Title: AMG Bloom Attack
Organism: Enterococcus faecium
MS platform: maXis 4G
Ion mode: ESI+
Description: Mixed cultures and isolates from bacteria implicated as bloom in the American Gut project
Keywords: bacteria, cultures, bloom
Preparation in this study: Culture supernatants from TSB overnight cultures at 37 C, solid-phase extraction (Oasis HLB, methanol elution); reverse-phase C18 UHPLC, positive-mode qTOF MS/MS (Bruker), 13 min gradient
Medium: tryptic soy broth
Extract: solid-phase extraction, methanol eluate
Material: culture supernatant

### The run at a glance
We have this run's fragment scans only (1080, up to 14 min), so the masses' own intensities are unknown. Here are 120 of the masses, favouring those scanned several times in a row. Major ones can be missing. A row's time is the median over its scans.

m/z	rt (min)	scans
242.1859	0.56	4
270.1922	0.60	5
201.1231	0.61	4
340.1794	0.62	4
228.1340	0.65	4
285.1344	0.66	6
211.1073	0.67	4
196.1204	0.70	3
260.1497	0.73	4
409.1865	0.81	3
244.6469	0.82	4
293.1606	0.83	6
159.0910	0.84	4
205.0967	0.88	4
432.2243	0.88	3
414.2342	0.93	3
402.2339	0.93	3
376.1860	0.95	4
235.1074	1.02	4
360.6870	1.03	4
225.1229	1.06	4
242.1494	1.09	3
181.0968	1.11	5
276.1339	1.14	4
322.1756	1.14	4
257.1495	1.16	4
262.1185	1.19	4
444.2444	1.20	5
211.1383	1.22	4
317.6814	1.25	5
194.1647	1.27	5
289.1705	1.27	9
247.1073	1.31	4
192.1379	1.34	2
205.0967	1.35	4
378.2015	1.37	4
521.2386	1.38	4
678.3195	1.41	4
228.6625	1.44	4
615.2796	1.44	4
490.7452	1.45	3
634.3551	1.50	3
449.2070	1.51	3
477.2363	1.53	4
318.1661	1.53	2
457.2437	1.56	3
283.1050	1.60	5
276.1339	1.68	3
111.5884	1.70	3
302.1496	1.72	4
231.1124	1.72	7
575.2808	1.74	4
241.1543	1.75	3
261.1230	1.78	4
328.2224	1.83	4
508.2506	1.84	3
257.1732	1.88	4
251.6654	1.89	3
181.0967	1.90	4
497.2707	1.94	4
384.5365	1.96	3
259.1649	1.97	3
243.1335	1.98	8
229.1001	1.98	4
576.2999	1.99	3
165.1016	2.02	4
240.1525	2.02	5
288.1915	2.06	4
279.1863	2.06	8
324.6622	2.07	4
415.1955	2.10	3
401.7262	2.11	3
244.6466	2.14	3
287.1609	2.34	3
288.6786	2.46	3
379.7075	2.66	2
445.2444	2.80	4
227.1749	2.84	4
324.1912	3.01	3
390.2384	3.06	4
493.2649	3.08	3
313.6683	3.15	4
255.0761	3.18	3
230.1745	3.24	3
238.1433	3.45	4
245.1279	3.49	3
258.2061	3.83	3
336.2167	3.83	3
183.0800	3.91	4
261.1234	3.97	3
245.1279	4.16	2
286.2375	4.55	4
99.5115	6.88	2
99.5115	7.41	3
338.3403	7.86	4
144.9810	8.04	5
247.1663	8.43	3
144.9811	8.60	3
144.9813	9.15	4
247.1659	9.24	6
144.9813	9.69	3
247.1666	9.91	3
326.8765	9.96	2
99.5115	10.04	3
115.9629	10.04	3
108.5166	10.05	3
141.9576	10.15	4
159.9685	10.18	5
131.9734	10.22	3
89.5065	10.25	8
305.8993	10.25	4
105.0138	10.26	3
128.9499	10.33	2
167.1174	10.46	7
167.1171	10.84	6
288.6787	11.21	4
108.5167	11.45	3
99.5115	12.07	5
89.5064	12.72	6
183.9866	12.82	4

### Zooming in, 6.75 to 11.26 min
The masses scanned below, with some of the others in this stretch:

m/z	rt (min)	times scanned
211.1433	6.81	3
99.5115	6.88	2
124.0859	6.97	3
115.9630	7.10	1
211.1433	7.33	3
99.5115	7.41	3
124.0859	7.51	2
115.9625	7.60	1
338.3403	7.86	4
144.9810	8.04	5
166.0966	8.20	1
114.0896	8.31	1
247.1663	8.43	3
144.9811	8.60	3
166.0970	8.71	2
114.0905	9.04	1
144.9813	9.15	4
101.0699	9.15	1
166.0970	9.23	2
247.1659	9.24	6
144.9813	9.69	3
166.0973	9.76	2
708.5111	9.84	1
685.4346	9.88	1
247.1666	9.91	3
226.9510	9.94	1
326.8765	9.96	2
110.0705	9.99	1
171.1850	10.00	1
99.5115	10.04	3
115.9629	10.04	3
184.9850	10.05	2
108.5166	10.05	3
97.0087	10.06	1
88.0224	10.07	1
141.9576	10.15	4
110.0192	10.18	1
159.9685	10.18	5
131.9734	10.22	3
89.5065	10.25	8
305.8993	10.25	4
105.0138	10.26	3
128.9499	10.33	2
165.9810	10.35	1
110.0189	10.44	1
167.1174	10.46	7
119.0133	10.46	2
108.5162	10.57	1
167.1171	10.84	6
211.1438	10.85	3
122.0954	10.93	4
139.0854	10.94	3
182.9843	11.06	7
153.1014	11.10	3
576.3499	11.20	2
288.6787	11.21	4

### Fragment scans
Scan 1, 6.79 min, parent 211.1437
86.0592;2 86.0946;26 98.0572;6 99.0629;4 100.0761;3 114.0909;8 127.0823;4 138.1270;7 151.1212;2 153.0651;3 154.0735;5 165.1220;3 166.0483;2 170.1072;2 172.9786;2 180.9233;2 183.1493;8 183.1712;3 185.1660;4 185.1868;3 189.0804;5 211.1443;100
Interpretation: Tentatively Cyclo(proline-leucine), CC(C)CC1NC(=O)C2CCCN2C1=O or a related isomer (C11H18N2O2, [M+H]+). Class: Carboxylic acids and derivatives.
Candidates for C11H18N2O2 [M+H]+, with the chance of each:
  Cyclo(proline-leucine), CC(C)CC1NC(=O)C2CCCN2C1=O: 0.43
  CCCCC1NC(=O)C2CCCN2C1=O: 0.06
  none of these: 0.51
Peak assignments:
  211.1443 = C11H19N2O2+ precursor
  183.1493 = C10H19N2O+ (loss of CO)
  153.0651 = C7H9N2O2+ (loss of C4H10)
  151.1212 = C9H15N2+ (loss of C2H4O2)
  138.1270 = C9H16N+ (loss of C2H3NO2)
  114.0909 = C6H12NO+ (loss of C5H7NO)
  100.0761 = C5H10NO+
  86.0946 = C5H12N+
  86.0592 = C4H8NO+

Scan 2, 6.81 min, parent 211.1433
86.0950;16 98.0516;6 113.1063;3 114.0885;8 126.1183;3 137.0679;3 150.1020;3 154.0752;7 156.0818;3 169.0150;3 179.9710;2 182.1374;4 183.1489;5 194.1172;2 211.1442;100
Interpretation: Tentatively Cyclo(proline-leucine), CC(C)CC1NC(=O)C2CCCN2C1=O or a related isomer (C11H18N2O2, [M+H]+).

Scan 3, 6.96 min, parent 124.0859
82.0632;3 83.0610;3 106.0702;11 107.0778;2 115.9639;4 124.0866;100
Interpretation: Composition C6H10N3+; not identified further. This scan alone may not settle the call.

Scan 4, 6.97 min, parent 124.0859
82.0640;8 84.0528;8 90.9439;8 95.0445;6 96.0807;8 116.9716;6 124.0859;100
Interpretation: Composition C6H10N3+; not identified further. This scan alone may not settle the call.

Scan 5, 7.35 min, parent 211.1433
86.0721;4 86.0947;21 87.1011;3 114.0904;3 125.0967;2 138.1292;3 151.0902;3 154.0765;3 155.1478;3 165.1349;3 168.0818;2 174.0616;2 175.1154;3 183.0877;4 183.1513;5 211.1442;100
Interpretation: Composition C11H19N2O2+; not identified further.

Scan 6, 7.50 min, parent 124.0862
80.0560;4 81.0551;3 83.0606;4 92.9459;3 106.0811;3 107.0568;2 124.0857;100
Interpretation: Composition C6H10N3+; not identified further. This scan alone may not settle the call.

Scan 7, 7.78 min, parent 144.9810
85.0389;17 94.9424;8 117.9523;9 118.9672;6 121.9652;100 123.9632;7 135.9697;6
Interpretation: Best ion formula, uncertain: C2H7ClO3P+. This scan alone may not settle the call. Some main peaks are unassigned, so the spectrum may be mixed.

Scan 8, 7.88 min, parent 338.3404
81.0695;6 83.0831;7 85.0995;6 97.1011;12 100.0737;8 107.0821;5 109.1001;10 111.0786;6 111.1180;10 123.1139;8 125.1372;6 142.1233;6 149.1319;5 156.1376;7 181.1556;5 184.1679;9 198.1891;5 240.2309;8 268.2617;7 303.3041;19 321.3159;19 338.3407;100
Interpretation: Probably FA 22:1 amide, C22H43NO, as [M+H]+.
Peak assignments:
  338.3407 = C22H44NO+ precursor
  321.3159 = C22H41O+ (loss of NH3)
  303.3041 = C22H39+ (loss of H2O + NH3)
  268.2617 = C17H34NO+ (loss of C5H10)
  240.2309 = C15H30NO+ (loss of C7H14)
  184.1679 = C11H22NO+
  156.1376 = C9H18NO+
  149.1319 = C11H17+
  142.1233 = C8H16NO+
  111.1180 = C8H15+
  111.0786 = C7H11O+
  109.1001 = C8H13+
  97.1011 = C7H13+
  85.0995 = C6H13+
  81.0695 = C6H9+

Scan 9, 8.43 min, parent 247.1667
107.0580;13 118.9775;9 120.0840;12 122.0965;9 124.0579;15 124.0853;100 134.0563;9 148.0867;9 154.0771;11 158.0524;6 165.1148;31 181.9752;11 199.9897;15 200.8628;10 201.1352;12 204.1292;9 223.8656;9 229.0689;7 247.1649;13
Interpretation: Composition C12H19N6+; not identified further.
Peak assignments:
  247.1649 = C12H19N6+ precursor
  165.1148 = C8H13N4+ (loss of C4H6N2)
  148.0867 = C8H10N3+ (loss of C4H9N3)
  124.0853 = C6H10N3+
  122.0965 = C8H12N+

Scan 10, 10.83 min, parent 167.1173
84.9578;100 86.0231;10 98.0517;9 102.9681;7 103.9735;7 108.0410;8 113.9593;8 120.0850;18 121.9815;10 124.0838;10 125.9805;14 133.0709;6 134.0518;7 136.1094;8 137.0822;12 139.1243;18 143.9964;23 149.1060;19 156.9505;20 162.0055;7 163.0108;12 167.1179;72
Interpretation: Best ion formula, uncertain: C9H15N2O+. This scan alone may not settle the call. Some main peaks are unassigned, so the spectrum may be mixed.

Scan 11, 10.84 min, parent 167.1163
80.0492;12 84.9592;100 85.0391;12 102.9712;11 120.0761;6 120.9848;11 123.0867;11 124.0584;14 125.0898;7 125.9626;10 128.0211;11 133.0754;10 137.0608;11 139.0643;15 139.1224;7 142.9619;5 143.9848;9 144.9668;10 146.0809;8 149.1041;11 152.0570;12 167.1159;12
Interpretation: Best ion formula, uncertain: C9H15N2O+. This scan alone may not settle the call. Some main peaks are unassigned, so the spectrum may be mixed.

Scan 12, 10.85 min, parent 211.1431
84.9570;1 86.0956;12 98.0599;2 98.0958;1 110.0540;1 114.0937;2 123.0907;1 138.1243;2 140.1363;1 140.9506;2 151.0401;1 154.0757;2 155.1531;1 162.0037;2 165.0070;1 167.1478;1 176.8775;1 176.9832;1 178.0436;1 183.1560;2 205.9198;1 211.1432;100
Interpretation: Tentatively Cyclo(proline-leucine), CC(C)CC1NC(=O)C2CCCN2C1=O or a related isomer (C11H18N2O2, [M+H]+). Class: Carboxylic acids and derivatives.
Peak assignments:
  211.1432 = C11H19N2O2+ precursor
  155.1531 = C9H19N2+ (loss of C2O2)
  123.0907 = C7H11N2+ (loss of C4H8O2)
  98.0958 = C6H12N+
  98.0599 = C5H8NO+
  86.0956 = C5H12N+

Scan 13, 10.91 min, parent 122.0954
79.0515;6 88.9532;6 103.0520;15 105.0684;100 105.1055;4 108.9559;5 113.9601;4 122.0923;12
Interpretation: Composition C8H12N+; not identified further. Class: Benzene and substituted derivatives. This scan alone may not settle the call.
Peak assignments:
  105.0684 = C8H9+ (loss of NH3)

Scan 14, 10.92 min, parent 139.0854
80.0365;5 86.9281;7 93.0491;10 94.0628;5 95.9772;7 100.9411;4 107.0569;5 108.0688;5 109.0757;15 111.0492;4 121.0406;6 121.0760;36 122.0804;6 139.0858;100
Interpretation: C7H11N2O+; most likely C7H10N2O as [M+H]+. No structure assigned. This scan alone may not settle the call.
Candidates for C7H10N2O [M+H]+, with the chance of each:
  3-(2-methyl-1H-imidazol-5-yl)prop-2-en-1-ol, Cc1ncc(C=CCO)[nH]1: 0.22
  (3,4-diaminophenyl)methanol, Nc1ccc(CO)cc1N: 0.10
  (4-amino-5-methyl-3-pyridinyl)methanol, Cc1cncc(CO)c1N: 0.08
  (3,5-dimethylpyridazin-4-yl)methanol, Cc1cnnc(C)c1CO: 0.06
  none of these: 0.54
Peak assignments:
  139.0858 = C7H11N2O+ precursor
  121.0760 = C7H9N2+ (loss of H2O)
  109.0757 = C6H9N2+ (loss of CH2O)

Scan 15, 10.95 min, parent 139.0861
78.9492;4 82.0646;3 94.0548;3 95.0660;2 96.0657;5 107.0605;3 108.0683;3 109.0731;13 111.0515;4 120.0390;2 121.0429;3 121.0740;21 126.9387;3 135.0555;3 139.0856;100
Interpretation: Composition C7H11N2O+; not identified further. This scan alone may not settle the call.

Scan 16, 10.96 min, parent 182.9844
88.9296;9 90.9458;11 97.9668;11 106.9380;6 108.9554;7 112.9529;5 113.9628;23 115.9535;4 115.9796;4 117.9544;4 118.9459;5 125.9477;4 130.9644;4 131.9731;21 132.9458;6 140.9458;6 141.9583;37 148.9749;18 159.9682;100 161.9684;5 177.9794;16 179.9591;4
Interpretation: Reads as inorganic or metal-containing ion.

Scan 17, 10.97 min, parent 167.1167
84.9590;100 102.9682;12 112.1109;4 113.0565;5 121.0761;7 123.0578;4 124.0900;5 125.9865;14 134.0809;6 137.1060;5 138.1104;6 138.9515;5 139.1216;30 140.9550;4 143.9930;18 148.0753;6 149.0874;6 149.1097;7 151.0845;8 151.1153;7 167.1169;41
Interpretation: Best ion formula, uncertain: C9H15N2O+. This scan alone may not settle the call. Some main peaks are unassigned, so the spectrum may be mixed.

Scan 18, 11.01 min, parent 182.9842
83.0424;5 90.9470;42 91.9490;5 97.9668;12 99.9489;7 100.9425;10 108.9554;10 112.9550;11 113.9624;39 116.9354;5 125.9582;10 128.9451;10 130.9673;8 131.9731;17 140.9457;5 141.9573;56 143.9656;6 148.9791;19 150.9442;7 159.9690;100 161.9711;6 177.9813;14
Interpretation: Reads as inorganic or metal-containing ion.

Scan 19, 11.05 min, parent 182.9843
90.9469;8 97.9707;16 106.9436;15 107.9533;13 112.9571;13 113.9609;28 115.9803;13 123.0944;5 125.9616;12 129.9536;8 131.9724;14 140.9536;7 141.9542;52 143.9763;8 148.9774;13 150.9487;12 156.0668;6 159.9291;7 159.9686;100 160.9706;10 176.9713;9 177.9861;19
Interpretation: Reads as inorganic or metal-containing ion. This scan alone may not settle the call.

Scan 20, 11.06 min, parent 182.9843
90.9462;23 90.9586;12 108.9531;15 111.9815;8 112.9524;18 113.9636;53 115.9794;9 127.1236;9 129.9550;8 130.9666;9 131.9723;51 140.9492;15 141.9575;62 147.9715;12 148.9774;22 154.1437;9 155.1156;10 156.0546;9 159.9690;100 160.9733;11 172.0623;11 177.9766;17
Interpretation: Reads as inorganic or metal-containing ion. This scan alone may not settle the call.

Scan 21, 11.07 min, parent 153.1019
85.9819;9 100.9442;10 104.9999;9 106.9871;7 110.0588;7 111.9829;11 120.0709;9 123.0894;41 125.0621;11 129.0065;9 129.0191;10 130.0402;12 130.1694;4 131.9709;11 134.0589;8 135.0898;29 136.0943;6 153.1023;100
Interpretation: Composition C8H13N2O+; not identified further. This scan alone may not settle the call.

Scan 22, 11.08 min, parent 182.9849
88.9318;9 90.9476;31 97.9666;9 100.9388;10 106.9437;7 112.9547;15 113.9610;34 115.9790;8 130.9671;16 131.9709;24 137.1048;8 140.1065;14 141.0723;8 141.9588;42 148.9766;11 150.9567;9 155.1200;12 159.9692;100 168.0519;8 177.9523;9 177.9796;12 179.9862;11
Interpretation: Reads as inorganic or metal-containing ion.

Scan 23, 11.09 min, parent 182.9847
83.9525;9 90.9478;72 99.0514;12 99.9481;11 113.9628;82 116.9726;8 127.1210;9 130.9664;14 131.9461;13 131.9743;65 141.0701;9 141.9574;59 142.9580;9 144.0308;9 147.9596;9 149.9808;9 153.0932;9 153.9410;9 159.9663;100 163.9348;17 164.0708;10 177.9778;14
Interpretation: Reads as inorganic or metal-containing ion. This scan alone may not settle the call.

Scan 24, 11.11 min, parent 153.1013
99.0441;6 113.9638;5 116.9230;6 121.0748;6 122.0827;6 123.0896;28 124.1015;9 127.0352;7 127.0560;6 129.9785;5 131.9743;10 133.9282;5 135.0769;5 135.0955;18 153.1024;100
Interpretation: Composition C8H13N2O+; not identified further. This scan alone may not settle the call.

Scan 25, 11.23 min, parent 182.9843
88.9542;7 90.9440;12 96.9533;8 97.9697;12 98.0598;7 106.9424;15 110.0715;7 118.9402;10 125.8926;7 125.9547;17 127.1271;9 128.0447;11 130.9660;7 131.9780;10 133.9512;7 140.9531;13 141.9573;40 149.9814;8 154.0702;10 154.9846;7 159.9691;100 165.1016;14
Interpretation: Reads as inorganic or metal-containing ion. This scan alone may not settle the call.

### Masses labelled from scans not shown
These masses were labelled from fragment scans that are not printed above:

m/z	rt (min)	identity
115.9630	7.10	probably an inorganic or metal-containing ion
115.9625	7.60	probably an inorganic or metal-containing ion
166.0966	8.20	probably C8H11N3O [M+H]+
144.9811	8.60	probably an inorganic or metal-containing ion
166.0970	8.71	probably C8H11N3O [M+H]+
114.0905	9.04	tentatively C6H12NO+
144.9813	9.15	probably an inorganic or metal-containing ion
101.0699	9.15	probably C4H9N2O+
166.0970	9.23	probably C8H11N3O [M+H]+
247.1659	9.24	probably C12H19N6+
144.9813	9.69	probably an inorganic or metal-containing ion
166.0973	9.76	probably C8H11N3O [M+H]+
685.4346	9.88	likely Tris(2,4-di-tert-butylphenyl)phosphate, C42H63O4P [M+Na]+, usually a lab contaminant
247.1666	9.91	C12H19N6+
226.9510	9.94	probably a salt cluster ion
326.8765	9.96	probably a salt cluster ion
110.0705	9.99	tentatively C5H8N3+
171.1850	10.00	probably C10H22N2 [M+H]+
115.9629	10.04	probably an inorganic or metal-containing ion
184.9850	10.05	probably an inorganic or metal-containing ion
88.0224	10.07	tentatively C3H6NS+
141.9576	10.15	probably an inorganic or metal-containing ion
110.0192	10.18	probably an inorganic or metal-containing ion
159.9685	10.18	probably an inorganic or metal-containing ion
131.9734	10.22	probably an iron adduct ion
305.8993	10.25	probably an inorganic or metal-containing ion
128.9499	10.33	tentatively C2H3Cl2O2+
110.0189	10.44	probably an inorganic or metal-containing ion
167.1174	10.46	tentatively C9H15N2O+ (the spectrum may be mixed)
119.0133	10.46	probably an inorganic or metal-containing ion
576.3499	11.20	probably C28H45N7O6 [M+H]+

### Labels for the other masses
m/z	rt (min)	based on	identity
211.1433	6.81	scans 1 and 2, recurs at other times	tentatively Cyclo(proline-leucine) or an isomer, C11H18N2O2 [M+H]+ (perhaps background, or a peak's tail)
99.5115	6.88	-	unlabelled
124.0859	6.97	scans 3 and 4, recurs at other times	probably C6H10N3+ (perhaps background, or a peak's tail)
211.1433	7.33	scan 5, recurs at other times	probably C11H19N2O2+ (perhaps background, or a peak's tail)
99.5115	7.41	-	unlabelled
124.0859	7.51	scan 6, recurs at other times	probably C6H10N3+ (perhaps background, or a peak's tail)
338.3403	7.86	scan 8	likely FA 22:1 amide, C22H43NO [M+H]+, usually a lab contaminant
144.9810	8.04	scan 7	tentatively C2H7ClO3P+ (the spectrum may be mixed)
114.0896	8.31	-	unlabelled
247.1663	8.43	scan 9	C12H19N6+
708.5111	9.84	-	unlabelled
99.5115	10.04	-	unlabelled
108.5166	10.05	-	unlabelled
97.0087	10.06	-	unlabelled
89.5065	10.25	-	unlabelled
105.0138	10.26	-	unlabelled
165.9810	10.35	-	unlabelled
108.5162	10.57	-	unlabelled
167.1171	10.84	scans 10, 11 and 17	tentatively C9H15N2O+ (the spectrum may be mixed)
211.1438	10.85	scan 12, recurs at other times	tentatively Cyclo(proline-leucine) or an isomer, C11H18N2O2 [M+H]+ (perhaps background, or a peak's tail)
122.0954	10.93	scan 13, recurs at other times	probably C8H12N+ (perhaps background, or a peak's tail)
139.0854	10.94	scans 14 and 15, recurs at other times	probably C7H10N2O [M+H]+ (perhaps background, or a peak's tail)
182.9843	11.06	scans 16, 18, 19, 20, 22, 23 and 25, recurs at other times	probably an inorganic or metal-containing ion (perhaps background, or a peak's tail)
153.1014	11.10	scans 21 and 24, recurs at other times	probably C8H13N2O+ (perhaps background, or a peak's tail)
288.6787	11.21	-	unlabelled